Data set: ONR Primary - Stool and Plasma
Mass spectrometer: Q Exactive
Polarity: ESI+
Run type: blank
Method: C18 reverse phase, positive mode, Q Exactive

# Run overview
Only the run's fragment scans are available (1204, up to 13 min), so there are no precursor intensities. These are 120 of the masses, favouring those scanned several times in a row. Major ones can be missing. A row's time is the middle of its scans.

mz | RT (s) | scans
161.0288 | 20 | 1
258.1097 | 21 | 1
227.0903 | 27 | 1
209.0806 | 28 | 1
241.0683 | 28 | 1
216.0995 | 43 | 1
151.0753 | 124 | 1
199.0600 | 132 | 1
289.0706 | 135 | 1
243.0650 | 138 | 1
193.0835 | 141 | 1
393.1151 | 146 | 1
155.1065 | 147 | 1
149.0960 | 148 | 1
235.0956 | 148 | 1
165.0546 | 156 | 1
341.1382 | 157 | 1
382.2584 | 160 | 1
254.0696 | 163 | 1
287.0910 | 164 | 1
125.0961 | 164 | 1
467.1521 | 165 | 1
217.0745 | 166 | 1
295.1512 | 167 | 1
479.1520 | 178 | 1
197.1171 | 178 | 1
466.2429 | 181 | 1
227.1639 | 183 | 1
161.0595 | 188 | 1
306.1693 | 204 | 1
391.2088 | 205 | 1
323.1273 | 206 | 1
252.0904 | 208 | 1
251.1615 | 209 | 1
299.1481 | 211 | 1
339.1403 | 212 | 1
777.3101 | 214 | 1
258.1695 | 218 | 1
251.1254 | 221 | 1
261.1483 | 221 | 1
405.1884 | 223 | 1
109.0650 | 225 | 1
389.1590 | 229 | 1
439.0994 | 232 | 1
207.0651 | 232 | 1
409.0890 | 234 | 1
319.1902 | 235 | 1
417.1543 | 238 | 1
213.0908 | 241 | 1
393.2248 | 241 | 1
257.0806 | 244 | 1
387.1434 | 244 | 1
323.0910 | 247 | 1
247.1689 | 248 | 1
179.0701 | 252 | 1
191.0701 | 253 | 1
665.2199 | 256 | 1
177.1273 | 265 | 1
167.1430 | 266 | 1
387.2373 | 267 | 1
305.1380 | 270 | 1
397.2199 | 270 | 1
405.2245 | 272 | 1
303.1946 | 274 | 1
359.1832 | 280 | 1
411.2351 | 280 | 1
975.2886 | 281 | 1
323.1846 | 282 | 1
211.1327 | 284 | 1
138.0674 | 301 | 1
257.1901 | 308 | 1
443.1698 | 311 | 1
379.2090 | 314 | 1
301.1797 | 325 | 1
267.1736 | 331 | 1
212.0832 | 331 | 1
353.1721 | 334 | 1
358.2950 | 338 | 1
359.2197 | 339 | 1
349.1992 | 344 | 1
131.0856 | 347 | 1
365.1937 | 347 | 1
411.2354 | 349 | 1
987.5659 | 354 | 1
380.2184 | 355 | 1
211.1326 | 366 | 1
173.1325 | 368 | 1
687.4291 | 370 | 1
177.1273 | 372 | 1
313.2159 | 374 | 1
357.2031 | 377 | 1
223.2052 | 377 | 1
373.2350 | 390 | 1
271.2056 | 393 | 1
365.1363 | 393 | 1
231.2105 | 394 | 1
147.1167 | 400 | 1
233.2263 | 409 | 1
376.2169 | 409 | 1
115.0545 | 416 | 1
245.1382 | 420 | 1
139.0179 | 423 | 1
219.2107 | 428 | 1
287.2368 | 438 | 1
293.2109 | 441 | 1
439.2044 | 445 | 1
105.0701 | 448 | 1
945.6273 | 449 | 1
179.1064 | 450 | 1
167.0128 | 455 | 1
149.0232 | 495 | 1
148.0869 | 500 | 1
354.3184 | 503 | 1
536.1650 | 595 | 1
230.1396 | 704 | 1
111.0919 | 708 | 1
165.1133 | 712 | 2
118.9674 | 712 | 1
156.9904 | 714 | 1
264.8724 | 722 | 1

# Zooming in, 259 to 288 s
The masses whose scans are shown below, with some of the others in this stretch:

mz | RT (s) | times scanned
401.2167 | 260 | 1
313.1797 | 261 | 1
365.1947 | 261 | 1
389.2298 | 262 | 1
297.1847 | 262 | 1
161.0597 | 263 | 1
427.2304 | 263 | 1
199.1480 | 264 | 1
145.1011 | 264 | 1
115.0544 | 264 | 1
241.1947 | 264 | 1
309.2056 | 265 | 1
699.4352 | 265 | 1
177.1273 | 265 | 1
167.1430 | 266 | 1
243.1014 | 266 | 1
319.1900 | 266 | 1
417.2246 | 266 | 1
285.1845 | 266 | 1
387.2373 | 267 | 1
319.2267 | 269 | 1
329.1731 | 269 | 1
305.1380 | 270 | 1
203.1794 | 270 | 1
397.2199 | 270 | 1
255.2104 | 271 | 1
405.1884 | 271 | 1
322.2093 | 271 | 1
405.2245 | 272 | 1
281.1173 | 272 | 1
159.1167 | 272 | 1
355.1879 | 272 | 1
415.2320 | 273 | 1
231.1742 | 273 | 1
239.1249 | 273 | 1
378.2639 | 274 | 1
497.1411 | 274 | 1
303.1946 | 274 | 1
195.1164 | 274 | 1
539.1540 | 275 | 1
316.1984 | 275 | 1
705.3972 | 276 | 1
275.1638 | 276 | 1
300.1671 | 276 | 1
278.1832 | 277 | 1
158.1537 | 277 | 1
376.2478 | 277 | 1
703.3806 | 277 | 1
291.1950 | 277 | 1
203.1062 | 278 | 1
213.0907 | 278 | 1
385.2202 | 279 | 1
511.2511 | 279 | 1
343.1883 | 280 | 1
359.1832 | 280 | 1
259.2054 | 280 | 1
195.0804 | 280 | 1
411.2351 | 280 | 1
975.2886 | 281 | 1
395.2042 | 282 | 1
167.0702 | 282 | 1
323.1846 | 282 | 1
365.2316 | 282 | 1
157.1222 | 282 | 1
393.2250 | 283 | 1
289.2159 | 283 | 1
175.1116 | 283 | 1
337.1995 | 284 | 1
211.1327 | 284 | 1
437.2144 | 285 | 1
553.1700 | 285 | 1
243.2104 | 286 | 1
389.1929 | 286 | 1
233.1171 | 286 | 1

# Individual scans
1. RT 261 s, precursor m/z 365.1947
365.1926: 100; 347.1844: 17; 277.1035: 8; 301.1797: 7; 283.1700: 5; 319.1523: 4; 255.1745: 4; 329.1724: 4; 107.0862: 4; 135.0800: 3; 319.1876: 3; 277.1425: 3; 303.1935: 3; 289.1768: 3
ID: Mass differences fit H2O to 347.1844, CH2O2 + H2O to 301.1797. Small ions: 107.0862 C8H11+.

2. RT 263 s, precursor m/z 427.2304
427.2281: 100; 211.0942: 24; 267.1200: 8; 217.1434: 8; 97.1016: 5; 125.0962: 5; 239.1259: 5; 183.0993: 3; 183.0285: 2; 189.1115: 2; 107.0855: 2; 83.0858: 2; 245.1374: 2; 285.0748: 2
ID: Small ions: 125.0962 C8H13O+, 107.0855 C8H11+, 97.1016 C7H13+, 83.0858 C6H11+.

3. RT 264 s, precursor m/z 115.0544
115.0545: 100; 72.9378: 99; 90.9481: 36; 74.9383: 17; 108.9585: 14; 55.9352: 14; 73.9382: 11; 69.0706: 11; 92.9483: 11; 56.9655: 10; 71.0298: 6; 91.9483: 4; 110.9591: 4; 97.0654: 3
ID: Best ion formula, uncertain: C9H7+. This ion alone may not settle the call. Some main peaks are unassigned, so the spectrum may be mixed.

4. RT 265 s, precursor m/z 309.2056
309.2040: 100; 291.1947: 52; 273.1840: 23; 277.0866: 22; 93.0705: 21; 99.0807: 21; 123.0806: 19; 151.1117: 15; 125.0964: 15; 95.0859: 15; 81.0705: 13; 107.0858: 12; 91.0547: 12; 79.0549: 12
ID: Small ions: 151.1117 C10H15O+, 125.0964 C8H13O+, 123.0806 C8H11O+, 107.0858 C8H11+, 99.0807 C6H11O+, 95.0859 C7H11+, 93.0705 C7H9+, 91.0547 C7H7+, 81.0705 C6H9+, 79.0549 C6H7+.

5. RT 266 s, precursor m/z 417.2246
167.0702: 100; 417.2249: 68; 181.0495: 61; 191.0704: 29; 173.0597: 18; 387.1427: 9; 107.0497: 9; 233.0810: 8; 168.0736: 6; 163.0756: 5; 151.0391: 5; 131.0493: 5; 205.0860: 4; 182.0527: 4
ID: Best ion formula, uncertain: C22H34NaO6+. This ion alone may not settle the call. Confidence 0.64.
Peak assignments:
107.0497 C7H7O+
131.0493 C9H7O+
151.0391 C8H7O3+
163.0756 C10H11O2+
167.0702 C9H11O3+
173.0597 C11H9O2+
181.0495 C9H9O4+
191.0704 C11H11O3+
205.0860 C12H13O3+
233.0810 C13H13O4+
417.2249 precursor

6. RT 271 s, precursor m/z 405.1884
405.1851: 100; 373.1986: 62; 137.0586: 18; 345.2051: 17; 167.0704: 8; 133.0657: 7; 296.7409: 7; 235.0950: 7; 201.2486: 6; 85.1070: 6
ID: Ranked ion formulas (unconfirmed): C20H30NaO7+, score 0.16.

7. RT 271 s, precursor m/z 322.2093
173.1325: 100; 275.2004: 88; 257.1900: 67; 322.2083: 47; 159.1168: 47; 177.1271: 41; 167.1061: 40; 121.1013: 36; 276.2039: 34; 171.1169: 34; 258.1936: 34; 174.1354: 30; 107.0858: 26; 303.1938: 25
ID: Mass differences fit CH2O2 + H2O to 258.1936. Small ions: 121.1013 C9H13+, 107.0858 C8H11+.

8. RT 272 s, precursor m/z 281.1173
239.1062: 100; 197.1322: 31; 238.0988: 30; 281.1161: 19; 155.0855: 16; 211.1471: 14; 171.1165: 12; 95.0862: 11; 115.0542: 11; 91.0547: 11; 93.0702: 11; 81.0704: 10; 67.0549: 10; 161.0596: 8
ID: Best ion formula, uncertain: C18H17O3+. This spectrum alone may not be enough to confirm it. Confidence 0.59.
Peak assignments:
67.0549 C5H7+
81.0704 C6H9+
91.0547 C7H7+
93.0702 C7H9+
95.0862 C7H11+
115.0542 C9H7+
155.0855 C12H11+
161.0596 C10H9O2+
197.1322 C15H17+ (loss of C3O3)
238.0988 C16H14O2+•
281.1161 precursor
Ranked candidates:
Enterolactone, O=C1OCC(Cc2cccc(O)c2)C1Cc1cccc(O)c1 as [M+H-H2O]+ (0.13)
O=CC(=Cc1ccc(O)cc1)CC=Cc1ccc(O)cc1 as [M+H]+ (0.05)
none of these (0.82)

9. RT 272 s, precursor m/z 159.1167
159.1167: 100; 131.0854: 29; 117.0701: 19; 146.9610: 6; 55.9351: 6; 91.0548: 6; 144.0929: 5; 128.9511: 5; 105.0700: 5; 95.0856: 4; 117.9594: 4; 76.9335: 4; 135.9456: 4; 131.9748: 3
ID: Ion formula C12H15+; adduct and structure open. This scan alone may not settle the call. Confidence 0.98.
Peak assignments:
91.0548 C7H7+ (loss of C5H8)
95.0856 C7H11+ (loss of C5H4)
105.0700 C8H9+ (loss of C4H6)
117.0701 C9H9+ (loss of C3H6)
131.0854 C10H11+ (loss of C2H4)
144.0929 C11H12+•
159.1167 precursor

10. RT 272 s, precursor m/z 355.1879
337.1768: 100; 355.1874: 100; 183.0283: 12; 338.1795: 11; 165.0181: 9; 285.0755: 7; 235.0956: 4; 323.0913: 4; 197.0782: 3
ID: C20H28NaO4+; most likely C20H28O4 as [M+Na]+. No structure assigned.

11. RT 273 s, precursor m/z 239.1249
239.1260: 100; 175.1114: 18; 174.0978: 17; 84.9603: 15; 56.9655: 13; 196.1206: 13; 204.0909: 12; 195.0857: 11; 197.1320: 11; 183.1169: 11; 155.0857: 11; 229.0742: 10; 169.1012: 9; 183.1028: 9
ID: Mass differences fit HNCO to 196.1206.

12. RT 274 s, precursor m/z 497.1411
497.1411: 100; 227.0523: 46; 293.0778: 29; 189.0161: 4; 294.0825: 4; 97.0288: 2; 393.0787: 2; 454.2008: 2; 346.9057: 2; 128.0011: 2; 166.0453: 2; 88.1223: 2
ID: Best ion formula, uncertain: C24H26NaO10+. Confidence 0.81.
Peak assignments:
97.0288 C5H5O2+
189.0161 C8H6NaO4+
227.0523 C8H12NaO6+
497.1411 precursor

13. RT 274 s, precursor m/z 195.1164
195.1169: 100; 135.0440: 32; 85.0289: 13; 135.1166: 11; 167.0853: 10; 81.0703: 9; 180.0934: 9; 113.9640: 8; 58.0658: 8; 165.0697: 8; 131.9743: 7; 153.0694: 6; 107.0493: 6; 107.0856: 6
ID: Best ion formula, uncertain: C15H15+. May be an in-source fragment.

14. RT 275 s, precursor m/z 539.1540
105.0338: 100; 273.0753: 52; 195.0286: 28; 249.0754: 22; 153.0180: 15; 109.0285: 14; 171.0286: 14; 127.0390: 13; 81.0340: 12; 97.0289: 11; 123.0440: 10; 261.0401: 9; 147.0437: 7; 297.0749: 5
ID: Likely O=C(OCC1OC(Oc2cc(O)c3c(c2)OC(c2ccc(O)cc2)CC3=O)C(O)C(O)C1O)c1ccccc1 or a close isomer (C28H26O11, [M+H]+). Confidence 0.72. Class: Flavonoids.
Peak assignments:
81.0340 C5H5O+
97.0289 C5H5O2+
105.0338 C7H5O+
109.0285 C6H5O2+
123.0440 C7H7O2+
127.0390 C6H7O3+
147.0437 C9H7O2+
153.0180 C7H5O4+
171.0286 C7H7O5+
195.0286 C9H7O5+
261.0401 C13H9O6+

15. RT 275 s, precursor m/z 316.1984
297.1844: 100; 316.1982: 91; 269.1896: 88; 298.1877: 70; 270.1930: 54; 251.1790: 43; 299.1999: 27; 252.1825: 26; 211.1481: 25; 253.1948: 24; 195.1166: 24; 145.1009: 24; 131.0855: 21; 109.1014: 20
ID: Best ion formula, uncertain: C20H27O3+. The selected precursor is its M+1 isotope peak.

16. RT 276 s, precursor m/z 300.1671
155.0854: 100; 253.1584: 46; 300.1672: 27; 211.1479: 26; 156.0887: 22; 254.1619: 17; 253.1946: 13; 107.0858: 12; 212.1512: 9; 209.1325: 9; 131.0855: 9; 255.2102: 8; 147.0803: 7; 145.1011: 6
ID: Best ion formula, uncertain: C19H23O3+. The selected precursor is its M+1 isotope peak. Confidence 0.53.

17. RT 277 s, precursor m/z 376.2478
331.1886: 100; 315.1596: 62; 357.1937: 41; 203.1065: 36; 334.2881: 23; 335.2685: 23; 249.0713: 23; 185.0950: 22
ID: Best ion formula, uncertain: C22H34NO4+. This scan alone may not settle the call.

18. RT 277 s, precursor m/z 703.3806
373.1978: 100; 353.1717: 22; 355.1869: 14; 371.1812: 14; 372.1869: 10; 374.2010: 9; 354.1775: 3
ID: Ranked ion formulas (unconfirmed): C37H55N2O11+, score 0.08.

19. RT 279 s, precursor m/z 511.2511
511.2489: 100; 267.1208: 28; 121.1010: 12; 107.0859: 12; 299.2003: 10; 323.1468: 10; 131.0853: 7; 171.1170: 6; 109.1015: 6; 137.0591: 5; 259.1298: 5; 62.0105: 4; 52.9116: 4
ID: Small ions: 171.1170 C13H15+, 121.1010 C9H13+, 109.1015 C8H13+, 107.0859 C8H11+.

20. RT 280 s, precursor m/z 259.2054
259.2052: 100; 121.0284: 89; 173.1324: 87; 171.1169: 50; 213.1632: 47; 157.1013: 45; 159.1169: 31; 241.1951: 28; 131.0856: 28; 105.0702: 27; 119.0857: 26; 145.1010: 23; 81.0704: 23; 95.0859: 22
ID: Ion formula C18H27O+; adduct and structure open. Confidence 1.00.
Peak assignments:
81.0704 C6H9+
95.0859 C7H11+
105.0702 C8H9+
119.0857 C9H11+
131.0856 C10H11+
145.1010 C11H13+
157.1013 C12H13+
159.1169 C12H15+
171.1169 C13H15+ (loss of C5H12O)
173.1324 C13H17+ (loss of C5H10O)
241.1951 C18H25+ (loss of H2O)
259.2052 precursor

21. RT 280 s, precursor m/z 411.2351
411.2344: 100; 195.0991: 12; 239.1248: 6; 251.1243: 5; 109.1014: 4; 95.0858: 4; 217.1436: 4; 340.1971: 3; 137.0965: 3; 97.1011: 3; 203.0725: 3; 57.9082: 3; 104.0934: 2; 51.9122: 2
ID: Small ions: 137.0965 C9H13O+, 109.1014 C8H13+, 97.1011 C7H13+, 95.0858 C7H11+.

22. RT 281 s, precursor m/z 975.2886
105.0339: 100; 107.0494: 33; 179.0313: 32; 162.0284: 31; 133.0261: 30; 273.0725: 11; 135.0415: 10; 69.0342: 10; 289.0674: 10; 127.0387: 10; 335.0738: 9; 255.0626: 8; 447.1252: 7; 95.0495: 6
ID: Best ion formula, uncertain: C47H52NaO21+. Confidence 0.56.
Peak assignments:
69.0342 C4H5O+
95.0495 C6H7O+
105.0339 C7H5O+
107.0494 C7H7O+
127.0387 C6H7O3+
133.0261 C6H6NaO2+
135.0415 C6H8NaO2+
162.0284 C7H7NaO3+•
179.0313 C7H8NaO4+
255.0626 C13H12NaO4+
335.0738 C14H16NaO8+
447.1252 C29H19O5+

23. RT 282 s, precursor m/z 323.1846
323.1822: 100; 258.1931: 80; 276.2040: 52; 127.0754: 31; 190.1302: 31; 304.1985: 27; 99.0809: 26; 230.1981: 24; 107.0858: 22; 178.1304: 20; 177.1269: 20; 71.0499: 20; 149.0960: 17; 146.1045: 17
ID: Mass differences fit C6H10O4 to 177.1269. Small ions: 127.0754 C7H11O2+, 107.0858 C8H11+, 99.0809 C6H11O+, 71.0499 C4H7O+.

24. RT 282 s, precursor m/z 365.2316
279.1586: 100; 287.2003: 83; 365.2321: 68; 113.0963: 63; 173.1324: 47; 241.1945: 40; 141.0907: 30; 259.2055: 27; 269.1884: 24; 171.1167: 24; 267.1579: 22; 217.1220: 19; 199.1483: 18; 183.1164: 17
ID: C21H33O5+; most likely C21H32O5 as [M+H]+. No structure assigned. Confidence 0.81.
Peak assignments:
113.0963 C7H13O+
141.0907 C8H13O2+
171.1167 C13H15+
173.1324 C13H17+
183.1164 C14H15+
199.1483 C15H19+
217.1220 C14H17O2+
259.2055 C18H27O+
365.2321 precursor

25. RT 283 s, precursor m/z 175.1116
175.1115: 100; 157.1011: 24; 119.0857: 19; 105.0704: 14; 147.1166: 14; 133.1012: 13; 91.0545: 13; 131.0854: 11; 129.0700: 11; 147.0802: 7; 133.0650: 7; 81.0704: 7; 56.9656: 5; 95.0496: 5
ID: Mass differences fit H2O to 157.1011, CO to 147.1166, C2H2O to 133.1012, C2H6O to 129.0700. Small ions: 157.1011 C12H13+, 133.1012 C10H13+, 131.0854 C10H11+, 129.0700 C10H9+, 119.0857 C9H11+, 105.0704 C8H9+, 95.0496 C6H7O+, 91.0545 C7H7+, 81.0704 C6H9+.

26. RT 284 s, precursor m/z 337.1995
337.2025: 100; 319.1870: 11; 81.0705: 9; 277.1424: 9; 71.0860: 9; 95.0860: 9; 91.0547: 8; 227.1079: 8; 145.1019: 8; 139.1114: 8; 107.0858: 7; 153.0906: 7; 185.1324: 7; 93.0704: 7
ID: Best ion formula, uncertain: C19H29O5+. This ion alone may not settle the call. Confidence 0.68.
Peak assignments:
71.0860 C5H11+
81.0705 C6H9+
91.0547 C7H7+
93.0704 C7H9+
95.0860 C7H11+
107.0858 C8H11+
139.1114 C9H15O+
145.1019 C11H13+
153.0906 C9H13O2+
185.1324 C14H17+
337.2025 precursor

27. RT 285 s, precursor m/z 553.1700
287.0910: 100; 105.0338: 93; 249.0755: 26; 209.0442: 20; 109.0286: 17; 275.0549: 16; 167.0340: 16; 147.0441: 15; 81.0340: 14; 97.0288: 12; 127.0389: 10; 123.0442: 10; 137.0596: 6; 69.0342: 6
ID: C29H29O11+; most likely C29H28O11 as [M+H]+. No structure assigned. Confidence 0.99. Class: Flavonoids.
Peak assignments:
69.0342 C4H5O+
81.0340 C5H5O+
97.0288 C5H5O2+
105.0338 C7H5O+
109.0286 C6H5O2+
123.0442 C7H7O2+
127.0389 C6H7O3+
137.0596 C8H9O2+
147.0441 C9H7O2+
167.0340 C8H7O4+
209.0442 C10H9O5+
249.0755 C13H13O5+
275.0549 C14H11O6+

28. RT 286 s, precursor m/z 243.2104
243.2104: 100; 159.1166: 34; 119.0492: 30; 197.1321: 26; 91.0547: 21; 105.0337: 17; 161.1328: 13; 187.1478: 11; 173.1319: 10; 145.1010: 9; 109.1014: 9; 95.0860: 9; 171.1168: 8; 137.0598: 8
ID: Ion formula C18H27+; adduct and structure open.

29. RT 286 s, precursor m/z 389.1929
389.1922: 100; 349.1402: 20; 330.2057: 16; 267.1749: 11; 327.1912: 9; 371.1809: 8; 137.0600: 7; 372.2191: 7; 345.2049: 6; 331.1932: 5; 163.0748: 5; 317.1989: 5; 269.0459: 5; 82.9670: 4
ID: Best ion formula, uncertain: C20H30NaO6+.

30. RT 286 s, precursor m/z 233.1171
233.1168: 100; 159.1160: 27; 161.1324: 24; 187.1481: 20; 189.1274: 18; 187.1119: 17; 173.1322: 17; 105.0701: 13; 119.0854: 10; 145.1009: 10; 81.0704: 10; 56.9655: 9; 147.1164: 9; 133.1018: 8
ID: Ion formula C14H17O3+; adduct and structure open. Confidence 0.98.
Peak assignments:
81.0704 C6H9+
105.0701 C8H9+
119.0854 C9H11+
133.1018 C10H13+
145.1009 C11H13+ (loss of C3H4O3)
147.1164 C11H15+ (loss of C3H2O3)
161.1324 C12H17+ (loss of C2O3)
187.1119 C13H15O+ (loss of CH2O2)
189.1274 C13H17O+ (loss of CO2)
233.1168 precursor

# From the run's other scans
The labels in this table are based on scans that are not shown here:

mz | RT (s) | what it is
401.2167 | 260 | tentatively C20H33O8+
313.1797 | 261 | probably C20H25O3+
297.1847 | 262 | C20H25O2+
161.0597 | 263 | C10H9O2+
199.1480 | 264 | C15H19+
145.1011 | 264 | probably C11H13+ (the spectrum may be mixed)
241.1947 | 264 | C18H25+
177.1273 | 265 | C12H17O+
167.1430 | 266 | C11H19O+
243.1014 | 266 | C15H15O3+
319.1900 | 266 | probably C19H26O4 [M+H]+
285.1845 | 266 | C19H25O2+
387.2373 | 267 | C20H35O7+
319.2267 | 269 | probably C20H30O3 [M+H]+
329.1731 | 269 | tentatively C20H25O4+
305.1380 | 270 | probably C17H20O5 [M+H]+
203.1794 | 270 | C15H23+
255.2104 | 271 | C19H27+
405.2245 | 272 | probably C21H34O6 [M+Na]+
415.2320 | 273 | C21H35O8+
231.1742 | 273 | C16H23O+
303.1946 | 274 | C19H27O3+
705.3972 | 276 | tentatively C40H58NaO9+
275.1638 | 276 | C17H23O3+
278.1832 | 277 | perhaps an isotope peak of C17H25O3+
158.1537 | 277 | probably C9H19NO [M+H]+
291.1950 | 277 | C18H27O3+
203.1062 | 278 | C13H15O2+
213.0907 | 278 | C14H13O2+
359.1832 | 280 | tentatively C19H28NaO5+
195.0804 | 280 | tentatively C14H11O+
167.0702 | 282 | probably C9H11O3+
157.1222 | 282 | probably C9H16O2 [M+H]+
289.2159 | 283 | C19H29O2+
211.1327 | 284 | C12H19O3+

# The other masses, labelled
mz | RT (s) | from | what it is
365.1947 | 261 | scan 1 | unassigned
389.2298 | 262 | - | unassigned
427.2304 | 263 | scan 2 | unassigned
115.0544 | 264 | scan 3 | tentatively C9H7+ (the spectrum may be mixed)
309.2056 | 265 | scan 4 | unassigned
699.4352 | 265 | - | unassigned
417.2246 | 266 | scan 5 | tentatively C22H34NaO6+
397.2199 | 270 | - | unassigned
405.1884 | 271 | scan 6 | unassigned
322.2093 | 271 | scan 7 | unassigned
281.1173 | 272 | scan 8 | tentatively C18H17O3+
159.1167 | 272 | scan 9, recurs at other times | probably C12H15+ (perhaps background, or a peak's tail)
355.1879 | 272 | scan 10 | probably C20H28O4 [M+Na]+
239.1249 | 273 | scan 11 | unassigned
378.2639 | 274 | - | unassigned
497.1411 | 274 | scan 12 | tentatively C24H26NaO10+
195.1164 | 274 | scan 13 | tentatively C15H15+
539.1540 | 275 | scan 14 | likely O=C(OCC1OC(Oc2cc(O)c3c(c2)OC(c2ccc(O)cc2)CC3=O)C(O)C(O)C1O)c1ccccc1 or an isomer, C28H26O11 [M+H]+
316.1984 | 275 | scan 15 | perhaps an isotope peak of C20H27O3+
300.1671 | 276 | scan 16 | perhaps an isotope peak of C19H23O3+
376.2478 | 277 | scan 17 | tentatively C22H34NO4+
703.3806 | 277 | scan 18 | unassigned
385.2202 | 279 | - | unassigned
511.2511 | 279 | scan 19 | unassigned
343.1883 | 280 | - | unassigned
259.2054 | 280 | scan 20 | C18H27O+
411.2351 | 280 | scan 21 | unassigned
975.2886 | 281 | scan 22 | tentatively C47H52NaO21+
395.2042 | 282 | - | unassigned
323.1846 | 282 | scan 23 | unassigned
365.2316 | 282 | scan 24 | probably C21H32O5 [M+H]+
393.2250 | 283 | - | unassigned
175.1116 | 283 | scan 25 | unassigned
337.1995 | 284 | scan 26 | tentatively C19H29O5+
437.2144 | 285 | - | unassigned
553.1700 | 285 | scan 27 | probably C29H28O11 [M+H]+
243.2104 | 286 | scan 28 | probably C18H27+
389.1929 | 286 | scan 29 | tentatively C20H30NaO6+
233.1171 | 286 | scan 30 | C14H17O3+